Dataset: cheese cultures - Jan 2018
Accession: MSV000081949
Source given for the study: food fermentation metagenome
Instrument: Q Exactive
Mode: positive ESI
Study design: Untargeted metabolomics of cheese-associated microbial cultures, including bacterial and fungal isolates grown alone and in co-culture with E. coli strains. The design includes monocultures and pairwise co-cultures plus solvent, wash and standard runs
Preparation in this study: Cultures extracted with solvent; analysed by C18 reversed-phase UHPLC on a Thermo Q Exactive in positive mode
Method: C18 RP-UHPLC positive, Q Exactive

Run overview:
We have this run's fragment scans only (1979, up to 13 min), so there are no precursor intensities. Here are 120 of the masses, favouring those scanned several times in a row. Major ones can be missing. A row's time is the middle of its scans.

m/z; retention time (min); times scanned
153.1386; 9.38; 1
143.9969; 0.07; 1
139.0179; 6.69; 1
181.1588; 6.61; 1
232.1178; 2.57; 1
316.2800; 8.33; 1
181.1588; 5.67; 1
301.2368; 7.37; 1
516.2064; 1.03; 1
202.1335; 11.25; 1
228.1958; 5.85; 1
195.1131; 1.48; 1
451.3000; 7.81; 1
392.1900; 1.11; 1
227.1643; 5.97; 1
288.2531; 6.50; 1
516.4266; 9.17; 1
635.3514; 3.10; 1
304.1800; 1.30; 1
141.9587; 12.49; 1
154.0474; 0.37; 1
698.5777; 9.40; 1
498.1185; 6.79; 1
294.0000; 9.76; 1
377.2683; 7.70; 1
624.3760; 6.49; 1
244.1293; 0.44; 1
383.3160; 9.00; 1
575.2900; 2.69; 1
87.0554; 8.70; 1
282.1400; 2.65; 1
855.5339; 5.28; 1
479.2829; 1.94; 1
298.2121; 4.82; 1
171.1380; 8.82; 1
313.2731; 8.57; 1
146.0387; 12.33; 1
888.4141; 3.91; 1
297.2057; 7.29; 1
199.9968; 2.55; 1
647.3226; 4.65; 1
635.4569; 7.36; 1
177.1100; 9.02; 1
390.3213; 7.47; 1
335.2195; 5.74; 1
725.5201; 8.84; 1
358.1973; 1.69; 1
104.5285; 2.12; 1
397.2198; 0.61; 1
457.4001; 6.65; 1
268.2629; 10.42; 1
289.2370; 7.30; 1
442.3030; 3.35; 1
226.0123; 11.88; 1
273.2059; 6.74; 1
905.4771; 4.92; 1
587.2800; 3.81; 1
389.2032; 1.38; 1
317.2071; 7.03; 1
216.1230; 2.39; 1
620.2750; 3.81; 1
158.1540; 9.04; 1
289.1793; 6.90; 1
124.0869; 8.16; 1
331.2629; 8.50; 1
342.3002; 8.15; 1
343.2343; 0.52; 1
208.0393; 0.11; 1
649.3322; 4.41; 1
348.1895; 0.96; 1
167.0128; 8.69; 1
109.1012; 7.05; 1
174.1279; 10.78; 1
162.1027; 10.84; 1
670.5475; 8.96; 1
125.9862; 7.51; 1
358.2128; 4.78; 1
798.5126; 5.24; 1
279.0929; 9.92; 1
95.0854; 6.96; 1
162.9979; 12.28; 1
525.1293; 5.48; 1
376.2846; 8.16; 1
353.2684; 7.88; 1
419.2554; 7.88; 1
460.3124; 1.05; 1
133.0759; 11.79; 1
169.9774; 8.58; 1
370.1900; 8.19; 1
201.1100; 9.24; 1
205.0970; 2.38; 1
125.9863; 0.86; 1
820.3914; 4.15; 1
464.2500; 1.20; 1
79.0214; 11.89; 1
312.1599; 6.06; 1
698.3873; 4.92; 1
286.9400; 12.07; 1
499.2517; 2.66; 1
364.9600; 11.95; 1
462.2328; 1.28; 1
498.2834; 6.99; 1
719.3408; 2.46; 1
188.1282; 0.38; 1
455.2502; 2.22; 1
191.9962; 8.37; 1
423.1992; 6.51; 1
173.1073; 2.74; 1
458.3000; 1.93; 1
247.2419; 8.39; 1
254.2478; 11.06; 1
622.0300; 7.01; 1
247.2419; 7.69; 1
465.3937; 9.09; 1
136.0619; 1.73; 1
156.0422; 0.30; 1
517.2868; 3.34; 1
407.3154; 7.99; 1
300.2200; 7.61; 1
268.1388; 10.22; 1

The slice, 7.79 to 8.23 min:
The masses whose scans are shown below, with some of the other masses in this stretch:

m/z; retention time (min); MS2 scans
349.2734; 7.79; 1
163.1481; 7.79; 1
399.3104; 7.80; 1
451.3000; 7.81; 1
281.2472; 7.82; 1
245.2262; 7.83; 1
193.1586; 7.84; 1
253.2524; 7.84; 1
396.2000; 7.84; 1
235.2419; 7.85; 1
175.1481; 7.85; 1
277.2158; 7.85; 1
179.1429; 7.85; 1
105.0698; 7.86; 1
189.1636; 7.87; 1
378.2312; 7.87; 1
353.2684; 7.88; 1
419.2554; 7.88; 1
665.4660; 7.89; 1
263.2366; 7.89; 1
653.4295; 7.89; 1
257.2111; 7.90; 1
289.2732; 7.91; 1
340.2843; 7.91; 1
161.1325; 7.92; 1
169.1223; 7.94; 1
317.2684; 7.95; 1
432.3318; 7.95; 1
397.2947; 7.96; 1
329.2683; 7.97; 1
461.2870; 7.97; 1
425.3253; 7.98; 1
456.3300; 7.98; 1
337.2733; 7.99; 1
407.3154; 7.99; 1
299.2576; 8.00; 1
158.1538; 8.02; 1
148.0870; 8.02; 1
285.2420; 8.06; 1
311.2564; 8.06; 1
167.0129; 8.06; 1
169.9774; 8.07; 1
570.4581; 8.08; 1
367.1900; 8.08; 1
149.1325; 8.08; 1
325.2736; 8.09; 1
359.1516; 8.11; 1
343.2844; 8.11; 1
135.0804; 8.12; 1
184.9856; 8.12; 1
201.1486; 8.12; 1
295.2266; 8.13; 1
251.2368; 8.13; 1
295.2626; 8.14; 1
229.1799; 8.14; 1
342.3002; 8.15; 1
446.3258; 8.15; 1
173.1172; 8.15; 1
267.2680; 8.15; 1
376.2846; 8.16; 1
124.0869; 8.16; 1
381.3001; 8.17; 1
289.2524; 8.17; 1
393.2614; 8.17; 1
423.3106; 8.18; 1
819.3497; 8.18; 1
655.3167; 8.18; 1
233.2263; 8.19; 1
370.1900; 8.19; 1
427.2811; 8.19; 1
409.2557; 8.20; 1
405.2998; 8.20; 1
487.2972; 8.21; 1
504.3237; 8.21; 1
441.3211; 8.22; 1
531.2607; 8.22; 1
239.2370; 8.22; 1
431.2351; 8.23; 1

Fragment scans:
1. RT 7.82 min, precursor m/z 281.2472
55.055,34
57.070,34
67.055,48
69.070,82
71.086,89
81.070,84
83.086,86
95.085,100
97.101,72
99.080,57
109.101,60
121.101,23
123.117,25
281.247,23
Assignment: The ion is C18H33O2+. Confidence 1.00. Likely class: Fatty Acyls.
Assigned peaks: 55.055 C4H7+; 57.070 C4H9+; 67.055 C5H7+; 69.070 C5H9+; 71.086 C5H11+; 81.070 C6H9+; 83.086 C6H11+; 95.085 C7H11+; 97.101 C7H13+; 99.080 C6H11O+; 109.101 C8H13+; 121.101 C9H13+; 123.117 C9H15+; 281.247 precursor

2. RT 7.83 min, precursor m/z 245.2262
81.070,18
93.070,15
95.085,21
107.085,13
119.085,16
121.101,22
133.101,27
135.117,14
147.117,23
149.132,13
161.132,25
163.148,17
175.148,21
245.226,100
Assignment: Precursor ion composition C18H29+; no structure assigned.
Assigned peaks: 81.070 C6H9+; 93.070 C7H9+; 95.085 C7H11+; 107.085 C8H11+; 119.085 C9H11+; 121.101 C9H13+; 133.101 C10H13+; 135.117 C10H15+; 147.117 C11H15+; 149.132 C11H17+; 161.132 C12H17+; 163.148 C12H19+; 175.148 C13H19+; 245.226 precursor

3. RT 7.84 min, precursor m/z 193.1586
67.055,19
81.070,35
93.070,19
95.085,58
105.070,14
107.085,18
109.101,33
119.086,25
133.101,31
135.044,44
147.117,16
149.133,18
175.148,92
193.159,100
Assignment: The ion is C13H21O+. Confidence 1.00.
Assigned peaks: 67.055 C5H7+; 81.070 C6H9+; 93.070 C7H9+; 95.085 C7H11+; 105.070 C8H9+; 107.085 C8H11+; 109.101 C8H13+; 119.086 C9H11+; 133.101 C10H13+; 147.117 C11H15+; 149.133 C11H17+; 175.148 C13H19+; 193.159 precursor

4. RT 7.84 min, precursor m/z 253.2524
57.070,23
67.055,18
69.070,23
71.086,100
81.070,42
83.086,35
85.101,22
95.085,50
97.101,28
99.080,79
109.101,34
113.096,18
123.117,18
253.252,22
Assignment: The ion is C17H33O+. Confidence 1.00.
Assigned peaks: 57.070 C4H9+; 67.055 C5H7+; 69.070 C5H9+; 71.086 C5H11+; 81.070 C6H9+; 83.086 C6H11+; 85.101 C6H13+; 95.085 C7H11+; 97.101 C7H13+; 99.080 C6H11O+; 109.101 C8H13+; 113.096 C7H13O+; 123.117 C9H15+; 253.252 precursor

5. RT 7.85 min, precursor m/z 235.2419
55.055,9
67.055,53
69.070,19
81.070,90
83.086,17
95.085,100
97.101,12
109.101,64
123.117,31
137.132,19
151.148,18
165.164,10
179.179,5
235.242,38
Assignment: The ion is C17H31+. Confidence 1.00.
Candidates, with the chance of each: heptadeca-8,10-dien-7-ol, CCCCCCC=CC=CC(O)CCCCCC as [M+H-H2O]+ (14%); heptadeca-9,11-dien-8-ol, CCCCCC=CC=CC(O)CCCCCCC as [M+H-H2O]+ (14%); heptadeca-7,9-dien-6-ol, CCCCCCCC=CC=CC(O)CCCCC as [M+H-H2O]+ (13%); 3Z,6Z,9Z-Heptadecatriene, CCC=CCC=CCC=CCCCCCCC as [M+H]+ (8%); none of these (51%)
Assigned peaks: 55.055 C4H7+; 67.055 C5H7+; 69.070 C5H9+; 81.070 C6H9+; 83.086 C6H11+; 95.085 C7H11+; 97.101 C7H13+; 109.101 C8H13+; 123.117 C9H15+; 137.132 C10H17+; 151.148 C11H19+; 165.164 C12H21+; 179.179 C13H23+; 235.242 precursor

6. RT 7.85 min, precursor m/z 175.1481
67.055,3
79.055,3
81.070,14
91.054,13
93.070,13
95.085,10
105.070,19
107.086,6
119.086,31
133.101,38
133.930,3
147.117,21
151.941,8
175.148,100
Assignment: The ion is C13H19+. Confidence 1.00.
Candidates for C13H20O [M+H-H2O]+, with the chance of each: 2,5,5-trimethyl-1,3,6,7-tetrahydronaphthalen-2-ol, CC1(O)CC=C2C(=CCCC2(C)C)C1 (12%); CC1=CC2=CC(O)CC(C)(C)C2CC1 (in silico) (3%); none of these (85%)
Assigned peaks: 67.055 C5H7+; 79.055 C6H7+; 81.070 C6H9+; 91.054 C7H7+; 93.070 C7H9+; 95.085 C7H11+; 105.070 C8H9+; 107.086 C8H11+; 119.086 C9H11+; 133.101 C10H13+; 147.117 C11H15+; 175.148 precursor

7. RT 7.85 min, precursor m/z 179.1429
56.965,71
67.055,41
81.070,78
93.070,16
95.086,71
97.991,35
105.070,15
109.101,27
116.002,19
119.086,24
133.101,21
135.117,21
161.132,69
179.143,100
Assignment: The ion is C12H19O+. May be an in-source fragment. Confidence 1.00.
Assigned peaks: 67.055 C5H7+; 81.070 C6H9+; 93.070 C7H9+; 95.086 C7H11+; 105.070 C8H9+; 109.101 C8H13+; 119.086 C9H11+; 133.101 C10H13+; 135.117 C10H15+; 161.132 C12H17+; 179.143 precursor

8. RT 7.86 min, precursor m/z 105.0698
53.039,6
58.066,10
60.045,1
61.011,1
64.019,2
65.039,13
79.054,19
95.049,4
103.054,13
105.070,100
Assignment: The ion is C8H9+. Confidence 0.97.
Candidates for C8H10O [M+H-H2O]+, with the chance of each: 2-Phenylethanol, OCCc1ccccc1 (9%); 1-Phenylethanol, CC(O)c1ccccc1 (7%); 4-Ethylphenol, CCc1ccc(O)cc1 (6%); none of these (78%)
Assigned peaks: 53.039 C4H5+; 65.039 C5H5+; 79.054 C6H7+; 105.070 precursor

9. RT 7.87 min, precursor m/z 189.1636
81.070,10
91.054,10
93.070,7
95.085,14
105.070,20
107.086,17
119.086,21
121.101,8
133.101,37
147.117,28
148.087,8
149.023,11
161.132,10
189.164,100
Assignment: The ion is C14H21+. Confidence 1.00.
Candidates for C14H22O [M+H-H2O]+, with the chance of each: C=C(C)C1CCC2(C)CCC(O)C=C2C1 (4%); CC1=CC2(C=CC(C)O2)C(C(C)C)CC1 (3%); 7,7-dimethyl-6-methylidenetricyclo[6.2.1.01,5]undecan-3-ol, C=C1C2CC(O)CC23CCC(C3)C1(C)C (3%); none of these (90%)
Assigned peaks: 81.070 C6H9+; 91.054 C7H7+; 93.070 C7H9+; 95.085 C7H11+; 105.070 C8H9+; 107.086 C8H11+; 119.086 C9H11+; 121.101 C9H13+; 133.101 C10H13+; 147.117 C11H15+; 161.132 C12H17+; 189.164 precursor

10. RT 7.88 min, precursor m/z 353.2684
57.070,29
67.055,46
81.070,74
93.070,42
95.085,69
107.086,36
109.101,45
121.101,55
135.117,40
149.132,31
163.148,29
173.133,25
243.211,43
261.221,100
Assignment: [M+H]+ of MG 18:3, C21H36O4. Confidence 0.93.
Assigned peaks: 57.070 C4H9+; 67.055 C5H7+; 81.070 C6H9+; 93.070 C7H9+; 95.085 C7H11+; 107.086 C8H11+; 109.101 C8H13+; 121.101 C9H13+; 135.117 C10H15+; 149.132 C11H17+; 163.148 C12H19+; 173.133 C13H17+; 243.211 C18H27+; 261.221 C18H29O+

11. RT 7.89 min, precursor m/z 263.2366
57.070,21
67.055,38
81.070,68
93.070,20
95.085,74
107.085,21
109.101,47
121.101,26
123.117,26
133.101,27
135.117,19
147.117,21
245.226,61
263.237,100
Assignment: The ion is C18H31O+. Confidence 1.00. Likely class: Fatty Acyls.
Assigned peaks: 57.070 C4H9+; 67.055 C5H7+; 81.070 C6H9+; 93.070 C7H9+; 95.085 C7H11+; 107.085 C8H11+; 109.101 C8H13+; 121.101 C9H13+; 123.117 C9H15+; 133.101 C10H13+; 135.117 C10H15+; 147.117 C11H15+; 245.226 C18H29+; 263.237 precursor

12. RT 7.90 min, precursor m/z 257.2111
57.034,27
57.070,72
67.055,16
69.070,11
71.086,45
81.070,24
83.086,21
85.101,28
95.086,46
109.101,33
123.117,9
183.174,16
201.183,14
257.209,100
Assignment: [M+H-H2O]+ of MG 12:0, C15H30O4; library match, given at the level the spectrum supports. Belongs to monoacylglycerol.
Assigned peaks: 57.034 C3H5O+; 57.070 C4H9+; 67.055 C5H7+; 69.070 C5H9+; 71.086 C5H11+; 81.070 C6H9+; 83.086 C6H11+; 85.101 C6H13+; 95.086 C7H11+; 109.101 C8H13+; 123.117 C9H15+; 183.174 C12H23O+; 257.209 precursor

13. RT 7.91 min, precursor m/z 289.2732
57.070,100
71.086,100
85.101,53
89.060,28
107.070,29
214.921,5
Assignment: Likely formula C17H36O3 ([M+H]+, ion C17H37O3+). Confidence 0.99. Likely class: Organooxygen compounds.
Candidates for C17H36O3 [M+H]+, with the chance of each: 2-(2-tridecoxyethoxy)ethanol, CCCCCCCCCCCCCOCCOCCO (27%); none of these (73%)
Assigned peaks: 57.070 C4H9+; 71.086 C5H11+; 85.101 C6H13+; 107.070 C4H11O3+

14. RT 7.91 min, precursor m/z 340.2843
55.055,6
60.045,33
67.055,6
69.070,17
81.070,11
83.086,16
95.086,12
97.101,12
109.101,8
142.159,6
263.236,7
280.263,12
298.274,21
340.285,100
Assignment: Likely formula C20H37NO3 ([M+H]+, ion C20H38NO3+). Confidence 0.80. Likely class: Fatty Acyls.
Assigned peaks: 55.055 C4H7+; 60.045 C2H6NO+; 67.055 C5H7+; 69.070 C5H9+; 81.070 C6H9+; 83.086 C6H11+; 95.086 C7H11+; 97.101 C7H13+; 109.101 C8H13+; 142.159 C9H20N+; 263.236 C18H31O+; 280.263 C18H34NO+; 298.274 C18H36NO2+; 340.285 precursor

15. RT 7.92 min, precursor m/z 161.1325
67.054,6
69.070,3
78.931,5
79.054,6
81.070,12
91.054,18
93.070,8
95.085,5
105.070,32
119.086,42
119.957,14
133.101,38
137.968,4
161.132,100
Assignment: The ion is C12H17+. Confidence 0.99.
Assigned peaks: 67.054 C5H7+; 69.070 C5H9+; 79.054 C6H7+; 81.070 C6H9+; 91.054 C7H7+; 93.070 C7H9+; 95.085 C7H11+; 105.070 C8H9+; 119.086 C9H11+; 133.101 C10H13+; 161.132 precursor

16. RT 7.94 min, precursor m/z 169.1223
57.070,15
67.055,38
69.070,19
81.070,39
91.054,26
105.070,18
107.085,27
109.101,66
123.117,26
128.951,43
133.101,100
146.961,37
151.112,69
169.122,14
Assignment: The ion is C10H17O2+. Confidence 1.00. Likely class: Lactones.
Assigned peaks: 57.070 C4H9+; 67.055 C5H7+; 69.070 C5H9+; 81.070 C6H9+; 91.054 C7H7+; 105.070 C8H9+; 107.085 C8H11+; 109.101 C8H13+; 123.117 C9H15+; 133.101 C10H13+; 151.112 C10H15O+; 169.122 precursor

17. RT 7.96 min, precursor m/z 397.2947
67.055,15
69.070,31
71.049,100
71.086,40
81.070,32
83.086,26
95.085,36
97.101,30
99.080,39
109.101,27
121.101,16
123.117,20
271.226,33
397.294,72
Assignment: The ion is C23H41O5+. Confidence 0.99.
Assigned peaks: 67.055 C5H7+; 69.070 C5H9+; 71.049 C4H7O+; 71.086 C5H11+; 81.070 C6H9+; 83.086 C6H11+; 95.085 C7H11+; 97.101 C7H13+; 99.080 C6H11O+; 109.101 C8H13+; 121.101 C9H13+; 123.117 C9H15+; 271.226 C16H31O3+; 397.294 precursor

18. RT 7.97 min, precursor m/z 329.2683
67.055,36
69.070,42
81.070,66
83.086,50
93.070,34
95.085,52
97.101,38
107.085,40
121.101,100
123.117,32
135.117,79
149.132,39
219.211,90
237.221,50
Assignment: Likely formula C19H36O4 ([M+H]+, ion C19H37O4+). Confidence 0.97. Likely class: Glycerolipids.
Assigned peaks: 67.055 C5H7+; 69.070 C5H9+; 81.070 C6H9+; 83.086 C6H11+; 93.070 C7H9+; 95.085 C7H11+; 97.101 C7H13+; 107.085 C8H11+; 121.101 C9H13+; 123.117 C9H15+; 135.117 C10H15+; 149.132 C11H17+; 219.211 C16H27+; 237.221 C16H29O+

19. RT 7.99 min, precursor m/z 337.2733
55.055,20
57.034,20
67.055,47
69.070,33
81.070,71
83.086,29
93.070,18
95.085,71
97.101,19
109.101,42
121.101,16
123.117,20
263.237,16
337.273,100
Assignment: The ion is C21H37O3+. Confidence 1.00.
Assigned peaks: 55.055 C4H7+; 57.034 C3H5O+; 67.055 C5H7+; 69.070 C5H9+; 81.070 C6H9+; 83.086 C6H11+; 93.070 C7H9+; 95.085 C7H11+; 97.101 C7H13+; 109.101 C8H13+; 121.101 C9H13+; 123.117 C9H15+; 263.237 C18H31O+; 337.273 precursor

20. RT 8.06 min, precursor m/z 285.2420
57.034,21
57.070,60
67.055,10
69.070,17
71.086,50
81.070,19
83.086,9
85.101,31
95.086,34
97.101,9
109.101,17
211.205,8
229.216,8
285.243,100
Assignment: C17H34O4, seen as [M+H-H2O]+: MG 14:0. Belongs to monoacylglycerol.
Assigned peaks: 57.034 C3H5O+; 57.070 C4H9+; 67.055 C5H7+; 69.070 C5H9+; 71.086 C5H11+; 81.070 C6H9+; 83.086 C6H11+; 85.101 C6H13+; 95.086 C7H11+; 97.101 C7H13+; 109.101 C8H13+; 211.205 C14H27O+; 229.216 C14H29O2+; 285.243 precursor

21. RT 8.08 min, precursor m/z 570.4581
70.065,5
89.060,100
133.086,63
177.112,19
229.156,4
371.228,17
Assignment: Likely formula C29H60O9 ([M+NH4]+, ion C29H64NO9+). Confidence 0.96. Likely class: Organooxygen compounds.
Candidates for C29H60O9 [M+NH4]+, with the chance of each: CCCCCCCCCCCC(C)OCCOCCOCCOCCOCCOCCOCCOCCO (26%); CCCCCCCCCCCCCOCCOCCOCCOCCOCCOCCOCCOCCO (14%); CCCCCCCCCCC(CC)OCCOCCOCCOCCOCCOCCOCCOCCO (in silico) (4%); CCCCCCC(CCCCCC)OCCOCCOCCOCCOCCOCCOCCOCCO (in silico) (3%); none of these (53%)
Assigned peaks: 89.060 C4H9O2+; 133.086 C6H13O3+; 177.112 C8H17O4+; 371.228 C16H35O9+

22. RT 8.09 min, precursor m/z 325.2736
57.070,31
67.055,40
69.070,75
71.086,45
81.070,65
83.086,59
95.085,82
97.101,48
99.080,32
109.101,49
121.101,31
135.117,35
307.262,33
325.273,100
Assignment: The ion is C20H37O3+. Confidence 1.00. Likely class: Glycerolipids.
Assigned peaks: 57.070 C4H9+; 67.055 C5H7+; 69.070 C5H9+; 71.086 C5H11+; 81.070 C6H9+; 83.086 C6H11+; 95.085 C7H11+; 97.101 C7H13+; 99.080 C6H11O+; 109.101 C8H13+; 121.101 C9H13+; 135.117 C10H15+; 307.262 C20H35O2+; 325.273 precursor

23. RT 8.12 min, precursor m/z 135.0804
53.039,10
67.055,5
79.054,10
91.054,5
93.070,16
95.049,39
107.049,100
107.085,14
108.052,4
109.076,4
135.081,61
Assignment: The ion is C9H11O+. Confidence 1.00. Likely class: Phenol ethers.
Assigned peaks: 53.039 C4H5+; 67.055 C5H7+; 79.054 C6H7+; 91.054 C7H7+; 93.070 C7H9+; 95.049 C6H7O+; 107.049 C7H7O+; 107.085 C8H11+; 135.081 precursor

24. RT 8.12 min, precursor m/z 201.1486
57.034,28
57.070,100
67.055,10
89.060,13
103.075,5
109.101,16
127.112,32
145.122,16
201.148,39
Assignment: The ion is C11H21O3+. Confidence 1.00.
Assigned peaks: 57.034 C3H5O+; 57.070 C4H9+; 67.055 C5H7+; 103.075 C5H11O2+; 109.101 C8H13+; 127.112 C8H15O+; 145.122 C8H17O2+; 201.148 precursor

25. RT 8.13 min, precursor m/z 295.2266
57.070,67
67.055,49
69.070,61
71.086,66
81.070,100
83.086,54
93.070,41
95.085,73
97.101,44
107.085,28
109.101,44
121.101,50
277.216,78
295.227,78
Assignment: The ion is C18H31O3+. Confidence 1.00.
Assigned peaks: 57.070 C4H9+; 67.055 C5H7+; 69.070 C5H9+; 71.086 C5H11+; 81.070 C6H9+; 83.086 C6H11+; 93.070 C7H9+; 95.085 C7H11+; 97.101 C7H13+; 107.085 C8H11+; 109.101 C8H13+; 121.101 C9H13+; 277.216 C18H29O2+; 295.227 precursor

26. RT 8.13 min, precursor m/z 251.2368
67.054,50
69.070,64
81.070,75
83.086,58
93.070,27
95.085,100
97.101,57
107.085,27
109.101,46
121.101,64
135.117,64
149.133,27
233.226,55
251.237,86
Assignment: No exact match. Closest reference: FA 18:1 ([M+H-H2O]+ 265.2526), shifted by -14.0157 (-CH2). 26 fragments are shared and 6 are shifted. Ion formula C17H31O+.
Assigned peaks: 67.054 C5H7+; 69.070 C5H9+; 81.070 C6H9+; 83.086 C6H11+; 93.070 C7H9+; 95.085 C7H11+; 97.101 C7H13+; 107.085 C8H11+; 109.101 C8H13+; 121.101 C9H13+; 135.117 C10H15+; 149.133 C11H17+; 233.226 C17H29+; 251.237 precursor

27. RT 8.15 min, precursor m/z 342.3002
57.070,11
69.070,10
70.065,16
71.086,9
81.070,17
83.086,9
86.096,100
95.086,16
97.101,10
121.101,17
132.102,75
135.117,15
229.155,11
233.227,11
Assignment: [M+H]+ of C20H39NO3. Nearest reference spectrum Leu-C14:0, CCCCCCCCCCCCCC(=O)NC(CC(C)C)C(=O)O; the fit is partial, so an isomer is as likely. Branching and double-bond position are not determined by this spectrum.
Assigned peaks: 57.070 C4H9+; 69.070 C5H9+; 71.086 C5H11+; 81.070 C6H9+; 83.086 C6H11+; 86.096 C5H12N+; 95.086 C7H11+; 97.101 C7H13+; 132.102 C6H14NO2+

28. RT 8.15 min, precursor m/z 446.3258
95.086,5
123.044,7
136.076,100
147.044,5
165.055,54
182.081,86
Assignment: The ion is C27H44NO4+. Confidence 1.00. Likely class: Carboxylic acids and derivatives.
Assigned peaks: 95.086 C7H11+; 123.044 C7H7O2+; 136.076 C8H10NO+; 147.044 C9H7O2+; 165.055 C9H9O3+; 182.081 C9H12NO3+

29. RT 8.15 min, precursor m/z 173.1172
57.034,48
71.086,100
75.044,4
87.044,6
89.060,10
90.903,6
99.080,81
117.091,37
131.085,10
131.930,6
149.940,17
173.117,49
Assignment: The ion is C9H17O3+. Confidence 1.00.
Candidates, with the chance of each: [(2R)-2,3-dihydroxypropyl] hexanoate, CCCCCC(=O)OCC(O)CO as [M+H-H2O]+ (28%); oxiran-2-ylmethyl hexanoate, CCCCCC(=O)OCC1CO1 as [M+H]+ (7%); none of these (65%)
Assigned peaks: 57.034 C3H5O+; 71.086 C5H11+; 75.044 C3H7O2+; 87.044 C4H7O2+; 89.060 C4H9O2+; 99.080 C6H11O+; 117.091 C6H13O2+; 173.117 precursor

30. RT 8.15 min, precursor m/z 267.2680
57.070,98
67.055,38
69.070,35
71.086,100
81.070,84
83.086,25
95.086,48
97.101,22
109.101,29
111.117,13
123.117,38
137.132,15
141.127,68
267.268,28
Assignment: The ion is C18H35O+. Confidence 1.00. Likely class: Fatty Acyls.
Assigned peaks: 57.070 C4H9+; 67.055 C5H7+; 69.070 C5H9+; 71.086 C5H11+; 81.070 C6H9+; 83.086 C6H11+; 95.086 C7H11+; 97.101 C7H13+; 109.101 C8H13+; 111.117 C8H15+; 123.117 C9H15+; 137.132 C10H17+; 141.127 C9H17O+; 267.268 precursor

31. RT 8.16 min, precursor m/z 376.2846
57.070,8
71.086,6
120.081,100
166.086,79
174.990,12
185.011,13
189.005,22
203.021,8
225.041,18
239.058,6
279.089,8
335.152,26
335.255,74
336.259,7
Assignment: [M+H]+ of N-Tetradecanoylphenylalanine (C23H37NO3); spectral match. CCCCCCCCCCCCCC(=O)NC(Cc1ccccc1)C(=O)O The spectrum does not place double bonds or branches.
Assigned peaks: 57.070 C4H9+; 71.086 C5H11+; 120.081 C8H10N+; 166.086 C9H12NO2+

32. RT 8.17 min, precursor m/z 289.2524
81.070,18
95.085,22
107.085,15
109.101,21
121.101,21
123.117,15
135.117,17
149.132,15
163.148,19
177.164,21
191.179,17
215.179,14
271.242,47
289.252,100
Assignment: The ion is C20H33O+. Confidence 1.00. Likely class: Prenol lipids.
Assigned peaks: 81.070 C6H9+; 95.085 C7H11+; 107.085 C8H11+; 109.101 C8H13+; 121.101 C9H13+; 123.117 C9H15+; 135.117 C10H15+; 149.132 C11H17+; 163.148 C12H19+; 177.164 C13H21+; 191.179 C14H23+; 215.179 C16H23+; 271.242 C20H31+; 289.252 precursor

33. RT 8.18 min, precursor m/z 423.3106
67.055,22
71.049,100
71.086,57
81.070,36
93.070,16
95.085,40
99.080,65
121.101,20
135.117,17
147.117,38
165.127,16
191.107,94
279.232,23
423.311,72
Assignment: Ion formula probably C25H43O5+. Confidence 0.59.
Assigned peaks: 67.055 C5H7+; 71.049 C4H7O+; 71.086 C5H11+; 81.070 C6H9+; 93.070 C7H9+; 95.085 C7H11+; 99.080 C6H11O+; 121.101 C9H13+; 135.117 C10H15+; 147.117 C11H15+; 165.127 C11H17O+; 191.107 C12H15O2+; 279.232 C18H31O2+; 423.311 precursor

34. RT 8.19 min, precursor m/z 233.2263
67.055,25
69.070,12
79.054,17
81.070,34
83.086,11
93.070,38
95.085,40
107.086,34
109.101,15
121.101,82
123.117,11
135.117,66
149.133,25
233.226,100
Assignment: The ion is C17H29+. Confidence 1.00.
Assigned peaks: 67.055 C5H7+; 69.070 C5H9+; 79.054 C6H7+; 81.070 C6H9+; 83.086 C6H11+; 93.070 C7H9+; 95.085 C7H11+; 107.086 C8H11+; 109.101 C8H13+; 121.101 C9H13+; 123.117 C9H15+; 135.117 C10H15+; 149.133 C11H17+; 233.226 precursor

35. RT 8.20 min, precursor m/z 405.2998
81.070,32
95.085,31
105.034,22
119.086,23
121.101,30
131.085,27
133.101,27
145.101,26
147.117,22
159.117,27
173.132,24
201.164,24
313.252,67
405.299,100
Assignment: The ion is C25H41O4+. Confidence 1.00. Likely class: Glycerolipids.
Assigned peaks: 81.070 C6H9+; 95.085 C7H11+; 105.034 C7H5O+; 119.086 C9H11+; 121.101 C9H13+; 131.085 C10H11+; 133.101 C10H13+; 145.101 C11H13+; 147.117 C11H15+; 159.117 C12H15+; 173.132 C13H17+; 201.164 C15H21+; 313.252 C22H33O+; 405.299 precursor

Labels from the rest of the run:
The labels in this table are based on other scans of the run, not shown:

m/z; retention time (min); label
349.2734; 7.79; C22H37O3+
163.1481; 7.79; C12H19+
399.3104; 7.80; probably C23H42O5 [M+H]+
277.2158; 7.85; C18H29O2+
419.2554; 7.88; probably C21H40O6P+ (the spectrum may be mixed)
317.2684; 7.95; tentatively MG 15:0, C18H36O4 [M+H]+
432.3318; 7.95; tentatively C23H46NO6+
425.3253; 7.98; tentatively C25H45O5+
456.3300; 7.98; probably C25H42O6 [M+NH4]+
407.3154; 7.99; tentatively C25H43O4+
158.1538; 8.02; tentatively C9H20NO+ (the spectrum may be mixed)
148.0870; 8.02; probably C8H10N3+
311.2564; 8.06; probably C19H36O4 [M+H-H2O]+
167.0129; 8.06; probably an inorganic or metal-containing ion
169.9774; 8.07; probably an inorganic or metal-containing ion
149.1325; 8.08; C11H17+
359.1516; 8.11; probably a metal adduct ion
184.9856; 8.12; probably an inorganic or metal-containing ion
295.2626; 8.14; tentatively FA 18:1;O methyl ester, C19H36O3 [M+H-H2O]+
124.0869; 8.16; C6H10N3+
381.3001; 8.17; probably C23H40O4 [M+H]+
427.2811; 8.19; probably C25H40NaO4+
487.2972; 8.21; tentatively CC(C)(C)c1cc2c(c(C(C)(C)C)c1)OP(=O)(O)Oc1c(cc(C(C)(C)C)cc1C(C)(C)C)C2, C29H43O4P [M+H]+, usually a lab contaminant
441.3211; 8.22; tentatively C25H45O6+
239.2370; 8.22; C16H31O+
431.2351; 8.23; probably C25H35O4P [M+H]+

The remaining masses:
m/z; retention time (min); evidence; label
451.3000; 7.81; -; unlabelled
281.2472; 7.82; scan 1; C18H33O2+
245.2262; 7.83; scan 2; C18H29+
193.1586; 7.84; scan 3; C13H21O+
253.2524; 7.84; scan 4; C17H33O+
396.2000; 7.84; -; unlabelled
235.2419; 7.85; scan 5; C17H31+
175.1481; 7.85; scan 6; C13H19+
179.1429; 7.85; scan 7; C12H19O+
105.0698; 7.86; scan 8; C8H9+
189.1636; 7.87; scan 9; C14H21+
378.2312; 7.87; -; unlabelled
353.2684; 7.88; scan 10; MG 18:3, C21H36O4 [M+H]+
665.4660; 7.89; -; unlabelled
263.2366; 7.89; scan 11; C18H31O+
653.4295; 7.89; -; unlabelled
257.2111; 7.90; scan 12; putatively MG 12:0, C15H30O4 [M+H-H2O]+
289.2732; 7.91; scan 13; probably C17H36O3 [M+H]+
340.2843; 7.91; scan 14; probably C20H37NO3 [M+H]+
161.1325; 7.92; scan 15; C12H17+
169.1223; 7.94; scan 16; C10H17O2+
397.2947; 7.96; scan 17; C23H41O5+
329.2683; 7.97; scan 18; probably C19H36O4 [M+H]+
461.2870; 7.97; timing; probably [M+Na]+ of the molecule that gives 456.3300 (C25H42O6)
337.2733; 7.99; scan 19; C21H37O3+
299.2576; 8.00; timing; probably [M+H-H2O]+ of the molecule that gives 317.2684 (tentatively MG 15:0)
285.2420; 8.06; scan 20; putatively MG 14:0, C17H34O4 [M+H-H2O]+
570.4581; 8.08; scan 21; probably C29H60O9 [M+NH4]+
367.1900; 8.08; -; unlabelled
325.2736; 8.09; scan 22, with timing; probably [M+H-NH3]+ of the molecule that gives 342.3002 (tentatively Leu-C14:0 or an isomer)
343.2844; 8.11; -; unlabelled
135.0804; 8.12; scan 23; C9H11O+
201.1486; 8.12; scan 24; C11H21O3+
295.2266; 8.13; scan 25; C18H31O3+
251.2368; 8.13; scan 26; C17H31O+
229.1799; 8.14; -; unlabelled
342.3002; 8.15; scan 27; tentatively Leu-C14:0 or an isomer, C20H39NO3 [M+H]+
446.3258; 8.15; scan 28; C27H44NO4+
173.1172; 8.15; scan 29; C9H17O3+
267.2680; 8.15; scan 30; C18H35O+
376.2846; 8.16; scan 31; putatively N-Tetradecanoylphenylalanine or an isomer, C23H37NO3 [M+H]+
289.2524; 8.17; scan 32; C20H33O+
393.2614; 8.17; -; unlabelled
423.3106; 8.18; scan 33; tentatively C25H43O5+
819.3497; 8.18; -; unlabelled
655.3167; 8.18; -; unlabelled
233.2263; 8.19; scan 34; C17H29+
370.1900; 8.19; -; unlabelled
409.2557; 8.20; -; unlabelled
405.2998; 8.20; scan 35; C25H41O4+
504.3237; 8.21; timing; probably [M+NH4]+ of the molecule that gives 487.2972 (C29H43O4P), usually a lab contaminant
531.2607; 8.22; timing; probably [M+2Na-H]+ of the molecule that gives 487.2972 (C29H43O4P), usually a lab contaminant

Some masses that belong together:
- At 7.95 min, 2 masses probably come from one molecule, tentatively MG 15:0 (C18H36O4): 317.2684 [M+H]+ and 299.2576 [M+H-H2O]+.
- At 7.98 min, 2 masses probably come from one molecule, C25H42O6: 456.3300 [M+NH4]+ and 461.2870 [M+Na]+.
- At 8.15 min, 2 masses probably come from one molecule, tentatively Leu-C14:0 or an isomer (C20H39NO3): 342.3002 [M+H]+ and 325.2736 [M+H-NH3]+.
- At 8.21 min, 3 masses probably come from one molecule, tentatively CC(C)(C)c1cc2c(c(C(C)(C)C)c1)OP(=O)(O)Oc1c(cc(C(C)(C)C)cc1C(C)(C)C)C2 (C29H43O4P), usually a lab contaminant: 487.2972 [M+H]+, 504.3237 [M+NH4]+ and 531.2607 [M+2Na-H]+.